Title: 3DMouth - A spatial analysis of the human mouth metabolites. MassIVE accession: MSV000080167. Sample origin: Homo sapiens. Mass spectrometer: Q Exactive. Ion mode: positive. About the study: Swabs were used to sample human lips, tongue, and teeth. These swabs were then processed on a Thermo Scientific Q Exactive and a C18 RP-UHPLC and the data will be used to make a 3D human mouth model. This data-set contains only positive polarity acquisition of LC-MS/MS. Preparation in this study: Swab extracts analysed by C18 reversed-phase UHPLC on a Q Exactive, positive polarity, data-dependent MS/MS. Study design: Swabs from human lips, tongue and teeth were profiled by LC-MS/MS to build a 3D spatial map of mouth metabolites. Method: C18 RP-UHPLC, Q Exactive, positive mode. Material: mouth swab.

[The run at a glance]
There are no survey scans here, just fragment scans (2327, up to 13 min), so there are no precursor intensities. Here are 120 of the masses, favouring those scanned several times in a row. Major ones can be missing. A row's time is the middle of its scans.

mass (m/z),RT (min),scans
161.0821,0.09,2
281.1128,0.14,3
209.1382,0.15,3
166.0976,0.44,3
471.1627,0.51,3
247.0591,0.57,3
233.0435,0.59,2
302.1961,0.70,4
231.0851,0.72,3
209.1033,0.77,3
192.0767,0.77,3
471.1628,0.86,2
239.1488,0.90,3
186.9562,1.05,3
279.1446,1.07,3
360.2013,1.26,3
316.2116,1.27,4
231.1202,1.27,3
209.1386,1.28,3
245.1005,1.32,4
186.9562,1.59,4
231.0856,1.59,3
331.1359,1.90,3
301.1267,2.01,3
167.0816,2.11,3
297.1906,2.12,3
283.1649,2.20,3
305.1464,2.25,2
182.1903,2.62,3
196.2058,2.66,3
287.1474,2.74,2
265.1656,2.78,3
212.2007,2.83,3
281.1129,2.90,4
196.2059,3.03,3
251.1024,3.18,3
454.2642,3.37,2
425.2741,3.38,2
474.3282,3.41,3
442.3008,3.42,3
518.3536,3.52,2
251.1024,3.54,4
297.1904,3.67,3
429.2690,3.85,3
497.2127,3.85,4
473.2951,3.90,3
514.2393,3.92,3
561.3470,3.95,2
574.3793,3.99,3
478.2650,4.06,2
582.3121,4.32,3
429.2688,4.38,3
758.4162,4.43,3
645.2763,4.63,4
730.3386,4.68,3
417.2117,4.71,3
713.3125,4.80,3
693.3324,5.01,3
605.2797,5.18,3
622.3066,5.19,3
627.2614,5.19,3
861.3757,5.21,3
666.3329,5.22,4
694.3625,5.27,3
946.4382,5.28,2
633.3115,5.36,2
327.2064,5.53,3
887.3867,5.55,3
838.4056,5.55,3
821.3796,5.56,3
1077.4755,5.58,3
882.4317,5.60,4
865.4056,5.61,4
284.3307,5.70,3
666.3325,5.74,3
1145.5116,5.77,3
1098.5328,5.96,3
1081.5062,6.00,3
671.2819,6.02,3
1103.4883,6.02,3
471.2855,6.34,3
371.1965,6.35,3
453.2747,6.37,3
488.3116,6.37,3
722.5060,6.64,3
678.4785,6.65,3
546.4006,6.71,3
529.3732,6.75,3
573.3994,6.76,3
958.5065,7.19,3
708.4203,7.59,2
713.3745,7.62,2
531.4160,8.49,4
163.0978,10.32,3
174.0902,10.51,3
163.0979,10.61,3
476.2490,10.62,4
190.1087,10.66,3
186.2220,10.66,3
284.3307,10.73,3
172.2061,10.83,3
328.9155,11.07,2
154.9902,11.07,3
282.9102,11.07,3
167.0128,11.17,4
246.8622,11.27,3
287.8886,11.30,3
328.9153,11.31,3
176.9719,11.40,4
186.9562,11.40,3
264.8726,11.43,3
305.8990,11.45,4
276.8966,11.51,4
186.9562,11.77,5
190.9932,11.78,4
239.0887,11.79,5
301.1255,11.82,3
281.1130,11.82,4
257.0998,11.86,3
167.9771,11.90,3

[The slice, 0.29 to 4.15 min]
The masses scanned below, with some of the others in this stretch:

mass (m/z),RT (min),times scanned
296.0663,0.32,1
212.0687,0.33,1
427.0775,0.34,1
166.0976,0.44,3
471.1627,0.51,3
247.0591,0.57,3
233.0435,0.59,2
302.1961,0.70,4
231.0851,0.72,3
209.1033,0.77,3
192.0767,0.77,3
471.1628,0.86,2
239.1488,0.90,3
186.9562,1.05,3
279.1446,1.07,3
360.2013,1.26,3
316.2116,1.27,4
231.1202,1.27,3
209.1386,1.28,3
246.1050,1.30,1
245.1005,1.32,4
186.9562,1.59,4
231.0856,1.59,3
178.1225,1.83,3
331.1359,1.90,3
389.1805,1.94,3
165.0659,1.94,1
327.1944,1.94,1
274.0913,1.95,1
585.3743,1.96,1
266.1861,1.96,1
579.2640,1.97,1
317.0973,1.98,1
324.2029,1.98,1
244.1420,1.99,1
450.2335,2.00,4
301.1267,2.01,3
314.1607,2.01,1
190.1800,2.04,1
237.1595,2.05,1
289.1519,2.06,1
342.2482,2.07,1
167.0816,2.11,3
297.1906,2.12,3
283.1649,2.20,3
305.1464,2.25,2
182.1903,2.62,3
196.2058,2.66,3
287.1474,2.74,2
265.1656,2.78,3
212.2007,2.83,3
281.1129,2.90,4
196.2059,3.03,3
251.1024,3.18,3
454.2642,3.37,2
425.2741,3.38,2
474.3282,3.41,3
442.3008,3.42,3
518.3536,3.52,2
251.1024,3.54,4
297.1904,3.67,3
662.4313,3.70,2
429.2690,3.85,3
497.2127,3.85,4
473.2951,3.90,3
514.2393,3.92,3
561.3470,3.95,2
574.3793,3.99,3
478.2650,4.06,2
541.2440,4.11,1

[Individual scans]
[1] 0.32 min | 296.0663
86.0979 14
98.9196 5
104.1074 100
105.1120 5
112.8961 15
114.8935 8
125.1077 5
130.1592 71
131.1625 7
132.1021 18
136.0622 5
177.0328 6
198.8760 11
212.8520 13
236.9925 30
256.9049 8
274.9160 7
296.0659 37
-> [M+K]+ of C8H20NO6P; probably Glycero-3-phosphocholine, C[N+](C)(C)CCOP(=O)([O-])OCC(O)CO or a near isomer.
Assigned peaks: m/z 296.0659 precursor; m/z 236.9925 C5H11KO6P+ (C3H9N lost); m/z 177.0328 C6H10O4P+; m/z 132.1021 C6H14NO2+; m/z 104.1074 C5H14NO+; m/z 86.0979 C5H12N+
Structure candidates for C8H20NO6P [M+K]+, most likely first: Glycero-3-phosphocholine, C[N+](C)(C)CCOP(=O)([O-])OCC(O)CO: 50%; other: 50%

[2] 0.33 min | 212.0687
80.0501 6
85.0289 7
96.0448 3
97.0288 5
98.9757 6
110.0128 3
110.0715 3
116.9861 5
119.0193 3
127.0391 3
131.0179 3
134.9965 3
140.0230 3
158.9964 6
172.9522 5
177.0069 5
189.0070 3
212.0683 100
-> Best ion formula, uncertain: C8H15KNO3+. Another ion of the same compound would help confirm this.

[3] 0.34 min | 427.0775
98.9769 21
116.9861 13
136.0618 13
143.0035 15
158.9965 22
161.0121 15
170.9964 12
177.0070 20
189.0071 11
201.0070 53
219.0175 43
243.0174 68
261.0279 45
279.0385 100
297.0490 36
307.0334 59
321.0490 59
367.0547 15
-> Ranked ion formulas (unconfirmed): C12H21N4O9P2+ 0.12.

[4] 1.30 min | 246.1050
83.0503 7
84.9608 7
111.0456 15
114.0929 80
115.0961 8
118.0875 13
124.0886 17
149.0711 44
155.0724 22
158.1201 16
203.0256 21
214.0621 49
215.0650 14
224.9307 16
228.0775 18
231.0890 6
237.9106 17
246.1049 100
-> Not annotated.

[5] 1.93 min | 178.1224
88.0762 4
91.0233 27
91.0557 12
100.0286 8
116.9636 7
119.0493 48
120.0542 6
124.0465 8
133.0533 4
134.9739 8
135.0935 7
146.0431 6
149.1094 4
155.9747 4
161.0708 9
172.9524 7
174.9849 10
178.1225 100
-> Ion formula C11H16NO+; adduct and structure open. A better scan would help confirm this.

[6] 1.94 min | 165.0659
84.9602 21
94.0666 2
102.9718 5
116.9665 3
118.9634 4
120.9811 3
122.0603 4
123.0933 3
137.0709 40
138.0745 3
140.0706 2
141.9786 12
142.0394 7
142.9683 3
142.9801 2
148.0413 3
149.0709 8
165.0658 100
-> Best ion formula, uncertain: C8H9N2O2+.

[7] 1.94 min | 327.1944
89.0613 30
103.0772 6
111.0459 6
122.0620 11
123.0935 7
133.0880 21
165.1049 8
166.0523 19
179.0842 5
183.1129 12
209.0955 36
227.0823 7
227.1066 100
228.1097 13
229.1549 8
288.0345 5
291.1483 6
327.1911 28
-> Best ion formula, uncertain: C21H27O3+. The call may need more than this one scan.
Assigned peaks: m/z 227.1066 C15H15O2+; m/z 209.0955 C15H13O+

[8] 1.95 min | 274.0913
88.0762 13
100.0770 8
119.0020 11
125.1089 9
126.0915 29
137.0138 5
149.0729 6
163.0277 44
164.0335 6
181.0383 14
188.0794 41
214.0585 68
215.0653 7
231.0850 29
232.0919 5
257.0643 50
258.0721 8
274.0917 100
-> Best ion formula, uncertain: C10H13N5NaO3+.
Assigned peaks: m/z 274.0917 precursor; m/z 257.0643 C10H10N4NaO3+ (NH3 lost); m/z 231.0850 C9H12N4NaO2+ (HNCO lost); m/z 214.0585 C9H9N3NaO2+ (CH4N2O lost); m/z 181.0383 C9H6N2NaO+ (CH7N3O2 lost); m/z 126.0915 C7H12NO+; m/z 125.1089 C7H13N2+; m/z 100.0770 C5H10NO+; m/z 88.0762 C4H10NO+

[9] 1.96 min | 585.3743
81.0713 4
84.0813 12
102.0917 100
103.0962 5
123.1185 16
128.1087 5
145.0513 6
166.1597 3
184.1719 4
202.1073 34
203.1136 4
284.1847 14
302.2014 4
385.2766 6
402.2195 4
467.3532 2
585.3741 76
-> Best ion formula, uncertain: C30H53N2O9+.
Assigned peaks: m/z 585.3741 precursor; m/z 284.1847 C15H26NO4+; m/z 202.1073 C9H16NO4+; m/z 145.0513 C6H9O4+; m/z 128.1087 C7H14NO+; m/z 123.1185 C9H15+; m/z 102.0917 C5H12NO+; m/z 84.0813 C5H10N+; m/z 81.0713 C6H9+
Structure candidates for C30H52N2O9 [M+H]+, most likely first: CC1(C)CC(OC(=O)CCC(=O)OC2CC(C)(C)N(CCOC(=O)CCC(=O)O)C(C)(C)C2)CC(C)(C)N1CCO (in silico): 10%; other: 90%

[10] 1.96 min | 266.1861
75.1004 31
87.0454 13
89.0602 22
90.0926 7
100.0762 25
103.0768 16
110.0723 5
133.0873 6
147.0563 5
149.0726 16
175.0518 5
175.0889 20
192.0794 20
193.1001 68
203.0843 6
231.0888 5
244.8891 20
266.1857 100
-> Ion formula C14H24N3O2+; adduct and structure open. A better scan would help confirm this.

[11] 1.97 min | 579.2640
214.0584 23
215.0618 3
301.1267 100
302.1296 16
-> Best ion formula, uncertain: C24H44NaO14+. Another ion of the same compound would help confirm this.

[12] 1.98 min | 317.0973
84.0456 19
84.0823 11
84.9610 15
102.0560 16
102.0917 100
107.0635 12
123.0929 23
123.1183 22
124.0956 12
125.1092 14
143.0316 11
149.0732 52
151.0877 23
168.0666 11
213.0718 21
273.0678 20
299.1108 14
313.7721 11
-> By mass alone: 123.0929 C7H11N2+, 102.0560 C4H8NO2+, 84.0823 C5H10N+, 84.0456 C4H6NO+. Possible markers: 84.0456 (glutamate or glutamine fragment).

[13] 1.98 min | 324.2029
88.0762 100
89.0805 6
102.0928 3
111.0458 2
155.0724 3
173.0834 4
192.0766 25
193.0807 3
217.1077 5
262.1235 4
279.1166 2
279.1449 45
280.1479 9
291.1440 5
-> Ranked ion formulas (unconfirmed): C14H30NO7+ 0.12. Mass differences fit C2H7N to 279.1449. By mass alone: 88.0762 C4H10NO+.

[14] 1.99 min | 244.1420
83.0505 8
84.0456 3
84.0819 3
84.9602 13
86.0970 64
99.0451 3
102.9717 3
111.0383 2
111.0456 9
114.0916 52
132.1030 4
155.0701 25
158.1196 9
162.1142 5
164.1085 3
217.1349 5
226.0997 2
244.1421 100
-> Ion C12H19N3NaO+, likely [M+Na]+ of C12H19N3O; structure open. Another ion of the same compound would help confirm this.
Assigned peaks: m/z 244.1421 precursor; m/z 114.0916 C6H12NO+; m/z 86.0970 C5H12N+; m/z 84.0819 C5H10N+; m/z 84.0456 C4H6NO+; m/z 83.0505 C5H7O+

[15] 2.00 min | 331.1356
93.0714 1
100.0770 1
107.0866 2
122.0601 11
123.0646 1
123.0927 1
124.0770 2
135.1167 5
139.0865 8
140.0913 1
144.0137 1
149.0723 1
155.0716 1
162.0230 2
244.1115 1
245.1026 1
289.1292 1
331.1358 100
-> Ion formula C13H24NaO8+; adduct and structure open. Another ion of the same compound would help confirm this.

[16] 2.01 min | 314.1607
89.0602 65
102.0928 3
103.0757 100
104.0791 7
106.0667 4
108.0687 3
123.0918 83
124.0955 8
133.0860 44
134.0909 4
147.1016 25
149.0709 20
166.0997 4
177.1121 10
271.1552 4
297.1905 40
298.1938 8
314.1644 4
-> Best ion formula, uncertain: C16H20N5O2+.
Assigned peaks: m/z 314.1644 precursor; m/z 271.1552 C15H19N4O+ (HNCO lost); m/z 149.0709 C8H9N2O+; m/z 123.0918 C7H11N2+; m/z 106.0667 C7H8N+; m/z 103.0757 C5H11O2+

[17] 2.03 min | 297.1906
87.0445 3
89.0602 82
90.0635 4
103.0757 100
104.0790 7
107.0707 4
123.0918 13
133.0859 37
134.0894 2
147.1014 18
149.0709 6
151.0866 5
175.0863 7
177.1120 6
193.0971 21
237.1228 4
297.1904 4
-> Tentatively hexaethylene glycol monomethyl ether, COCCOCCOCCOCCOCCOCCO or a related isomer (C13H28O7, [M+H]+). Class: Organooxygen compounds.
Assigned peaks: m/z 297.1904 precursor; m/z 177.1120 C8H17O4+; m/z 147.1014 C7H15O3+; m/z 107.0707 C4H11O3+; m/z 103.0757 C5H11O2+; m/z 89.0602 C4H9O2+
Structure candidates for C13H28O7 [M+H]+, most likely first: hexaethylene glycol monomethyl ether, COCCOCCOCCOCCOCCOCCO: 45%; other: 55%

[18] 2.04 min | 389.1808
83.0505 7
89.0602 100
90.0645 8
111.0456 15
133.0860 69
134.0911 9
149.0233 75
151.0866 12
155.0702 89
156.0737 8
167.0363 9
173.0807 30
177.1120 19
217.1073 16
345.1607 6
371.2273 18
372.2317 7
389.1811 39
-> Ranked ion formulas (unconfirmed): C19H25N4O5+ 0.19. By mass alone: 111.0456 C6H7O2+, 89.0602 C4H9O2+, 83.0505 C5H7O+. Possible markers: 89.0602 (polyethylene glycol unit).

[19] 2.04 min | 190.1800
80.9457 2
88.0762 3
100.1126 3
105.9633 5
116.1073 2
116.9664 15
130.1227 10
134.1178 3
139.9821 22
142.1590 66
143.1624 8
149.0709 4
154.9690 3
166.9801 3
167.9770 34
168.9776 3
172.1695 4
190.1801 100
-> Ion C10H24NO2+, likely [M+H]+ of C10H23NO2; structure open.

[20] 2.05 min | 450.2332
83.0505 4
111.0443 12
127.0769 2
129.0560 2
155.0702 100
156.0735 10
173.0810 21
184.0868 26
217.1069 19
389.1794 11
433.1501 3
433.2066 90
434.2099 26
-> [M+NH4]+ of C20H32O10, probably 1,4,7,14,17,20-hexaoxacyclohexacosane-8,13,21,26-tetrone, O=C1CCCCC(=O)OCCOCCOC(=O)CCCCC(=O)OCCOCCO1.
Assigned peaks: m/z 433.2066 C20H33O10+ (NH3 lost); m/z 389.1794 C18H29O9+ (C2H7NO lost); m/z 217.1069 C10H17O5+; m/z 111.0443 C6H7O2+; m/z 83.0505 C5H7O+
Structure candidates for C20H32O10 [M+NH4]+, most likely first: 1,4,7,14,17,20-hexaoxacyclohexacosane-8,13,21,26-tetrone, O=C1CCCCC(=O)OCCOCCOC(=O)CCCCC(=O)OCCOCCO1: 73%; other: 27%

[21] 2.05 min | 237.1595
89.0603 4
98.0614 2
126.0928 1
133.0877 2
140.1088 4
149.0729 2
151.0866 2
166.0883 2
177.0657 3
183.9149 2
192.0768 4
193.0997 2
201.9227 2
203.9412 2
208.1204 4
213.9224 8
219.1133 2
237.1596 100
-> Best ion formula, uncertain: C13H21N2O2+. A better scan would help confirm this.

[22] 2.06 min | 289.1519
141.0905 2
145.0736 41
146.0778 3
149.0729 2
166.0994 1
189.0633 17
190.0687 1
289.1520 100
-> Best ion formula, uncertain: C14H22N2NaO3+.
Assigned peaks: m/z 289.1520 precursor; m/z 189.0633 C8H10N2NaO2+; m/z 145.0736 C7H10N2Na+

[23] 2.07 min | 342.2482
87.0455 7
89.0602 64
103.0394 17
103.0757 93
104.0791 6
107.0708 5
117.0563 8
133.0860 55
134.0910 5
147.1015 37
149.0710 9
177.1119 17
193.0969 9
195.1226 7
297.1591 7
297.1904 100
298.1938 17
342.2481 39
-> Ion C15H36NO7+, likely [M+NH4]+ of C15H32O7; structure open. A better scan would help confirm this.
Assigned peaks: m/z 342.2481 precursor; m/z 297.1904 C13H29O7+ (C2H7N lost); m/z 195.1226 C8H19O5+; m/z 177.1119 C8H17O4+; m/z 147.1015 C7H15O3+; m/z 117.0563 C5H9O3+; m/z 107.0708 C4H11O3+; m/z 103.0757 C5H11O2+; m/z 103.0394 C4H7O3+; m/z 89.0602 C4H9O2+; m/z 87.0455 C4H7O2+

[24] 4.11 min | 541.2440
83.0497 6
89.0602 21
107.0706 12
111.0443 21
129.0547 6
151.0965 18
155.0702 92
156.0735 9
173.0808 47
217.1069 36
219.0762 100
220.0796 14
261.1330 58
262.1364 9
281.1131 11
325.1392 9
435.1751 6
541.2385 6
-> By mass alone: 107.0706 C4H11O3+, 89.0602 C4H9O2+. Possible markers: 89.0602 (polyethylene glycol unit).

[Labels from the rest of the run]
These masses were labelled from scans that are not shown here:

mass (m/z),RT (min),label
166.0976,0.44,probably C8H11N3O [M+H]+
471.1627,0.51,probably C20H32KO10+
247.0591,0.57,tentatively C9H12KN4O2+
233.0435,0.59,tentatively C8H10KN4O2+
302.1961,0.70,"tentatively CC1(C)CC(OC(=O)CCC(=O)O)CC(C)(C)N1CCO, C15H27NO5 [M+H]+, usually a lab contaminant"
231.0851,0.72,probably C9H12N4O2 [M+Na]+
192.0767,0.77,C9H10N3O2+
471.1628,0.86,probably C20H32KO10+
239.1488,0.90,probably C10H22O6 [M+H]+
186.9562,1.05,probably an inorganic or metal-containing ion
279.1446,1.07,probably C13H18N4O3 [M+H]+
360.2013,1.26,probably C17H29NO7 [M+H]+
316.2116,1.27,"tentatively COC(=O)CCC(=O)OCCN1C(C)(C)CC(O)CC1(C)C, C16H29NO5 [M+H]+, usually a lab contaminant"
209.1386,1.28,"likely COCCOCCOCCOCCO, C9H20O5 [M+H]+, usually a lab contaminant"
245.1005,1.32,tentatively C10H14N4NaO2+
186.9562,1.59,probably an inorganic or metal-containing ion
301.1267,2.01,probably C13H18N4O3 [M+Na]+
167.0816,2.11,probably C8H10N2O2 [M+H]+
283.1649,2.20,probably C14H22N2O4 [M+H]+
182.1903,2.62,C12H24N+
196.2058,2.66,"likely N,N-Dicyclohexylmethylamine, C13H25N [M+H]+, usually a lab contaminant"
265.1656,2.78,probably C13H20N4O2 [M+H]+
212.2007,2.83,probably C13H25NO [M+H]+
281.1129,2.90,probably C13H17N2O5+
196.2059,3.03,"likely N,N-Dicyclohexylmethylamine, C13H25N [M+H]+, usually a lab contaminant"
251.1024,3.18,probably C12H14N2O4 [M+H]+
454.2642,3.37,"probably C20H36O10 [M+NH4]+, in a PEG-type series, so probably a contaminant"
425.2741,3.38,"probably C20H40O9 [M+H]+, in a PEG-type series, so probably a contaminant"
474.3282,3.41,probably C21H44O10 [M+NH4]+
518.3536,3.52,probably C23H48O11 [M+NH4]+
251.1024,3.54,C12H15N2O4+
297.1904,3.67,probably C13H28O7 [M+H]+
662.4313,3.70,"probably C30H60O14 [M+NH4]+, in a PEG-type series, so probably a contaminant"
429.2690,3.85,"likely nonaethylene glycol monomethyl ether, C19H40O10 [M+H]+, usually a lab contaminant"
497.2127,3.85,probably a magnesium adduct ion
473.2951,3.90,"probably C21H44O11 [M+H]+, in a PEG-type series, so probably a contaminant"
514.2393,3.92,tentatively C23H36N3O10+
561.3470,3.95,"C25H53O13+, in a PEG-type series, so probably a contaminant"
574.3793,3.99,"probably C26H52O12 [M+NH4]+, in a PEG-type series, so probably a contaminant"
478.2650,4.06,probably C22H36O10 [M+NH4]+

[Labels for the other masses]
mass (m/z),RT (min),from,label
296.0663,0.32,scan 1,"likely Glycero-3-phosphocholine or an isomer, C8H20NO6P [M+K]+"
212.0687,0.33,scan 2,tentatively C8H15KNO3+
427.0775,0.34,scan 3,unknown
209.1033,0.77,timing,probably [M+H]+ of the molecule that gives 231.0851 (C9H12N4O2)
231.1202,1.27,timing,"probably [M+Na]+ of the molecule that gives 209.1386 (likely COCCOCCOCCOCCO), usually a lab contaminant"
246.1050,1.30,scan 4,unknown
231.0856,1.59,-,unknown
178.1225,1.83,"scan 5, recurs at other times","probably C11H16NO+ (perhaps background, or a peak's tail)"
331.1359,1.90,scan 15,probably C13H24NaO8+
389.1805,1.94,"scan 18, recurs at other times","unknown (perhaps background, or a peak's tail)"
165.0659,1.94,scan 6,tentatively C8H9N2O2+
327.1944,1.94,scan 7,tentatively C21H27O3+
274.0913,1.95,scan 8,tentatively C10H13N5NaO3+
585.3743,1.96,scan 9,tentatively C30H53N2O9+
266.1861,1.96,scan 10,probably C14H24N3O2+
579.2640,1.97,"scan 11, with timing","tentatively C24H44NaO14+, though it may just be [2M+Na]+ of the molecule that gives 301.1267 (C13H18N4O3)"
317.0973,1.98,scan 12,unknown
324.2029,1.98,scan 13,unknown
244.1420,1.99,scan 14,probably C12H19N3O [M+Na]+
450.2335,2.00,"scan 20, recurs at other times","likely 1,4,7,14,17,20-hexaoxacyclohexacosane-8,13,21,26-tetrone, C20H32O10 [M+NH4]+, usually a lab contaminant (perhaps background, or a peak's tail)"
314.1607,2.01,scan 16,tentatively C16H20N5O2+
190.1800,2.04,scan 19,probably C10H23NO2 [M+H]+
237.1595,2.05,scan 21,tentatively C13H21N2O2+
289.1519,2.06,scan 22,tentatively C14H22N2NaO3+
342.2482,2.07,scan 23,"probably C15H32O7 [M+NH4]+, in a PEG-type series, so probably a contaminant"
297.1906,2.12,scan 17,"tentatively hexaethylene glycol monomethyl ether or an isomer, C13H28O7 [M+H]+, usually a lab contaminant"
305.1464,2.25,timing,probably [M+Na]+ of the molecule that gives 283.1649 (C14H22N2O4)
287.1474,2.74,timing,probably [M+Na]+ of the molecule that gives 265.1656 (C13H20N4O2)
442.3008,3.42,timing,"probably [M+NH4]+ of the molecule that gives 425.2741 (C20H40O9), in a PEG-type series, so probably a contaminant"
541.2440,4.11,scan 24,unknown

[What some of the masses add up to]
- At 0.72 min, 2 masses probably come from one molecule, C9H12N4O2: 231.0851 [M+Na]+ and 209.1033 [M+H]+.
- At 1.28 min, 2 masses probably come from one molecule, likely COCCOCCOCCOCCO (C9H20O5), usually a lab contaminant: 209.1386 [M+H]+ and 231.1202 [M+Na]+.
- At 2.20 min, 2 masses probably come from one molecule, C14H22N2O4: 283.1649 [M+H]+ and 305.1464 [M+Na]+.
- At 2.78 min, 2 masses probably come from one molecule, C13H20N4O2: 265.1656 [M+H]+ and 287.1474 [M+Na]+.
- At 3.38 min, 2 masses probably come from one molecule, C20H40O9, in a PEG-type series, so probably a contaminant: 425.2741 [M+H]+ and 442.3008 [M+NH4]+.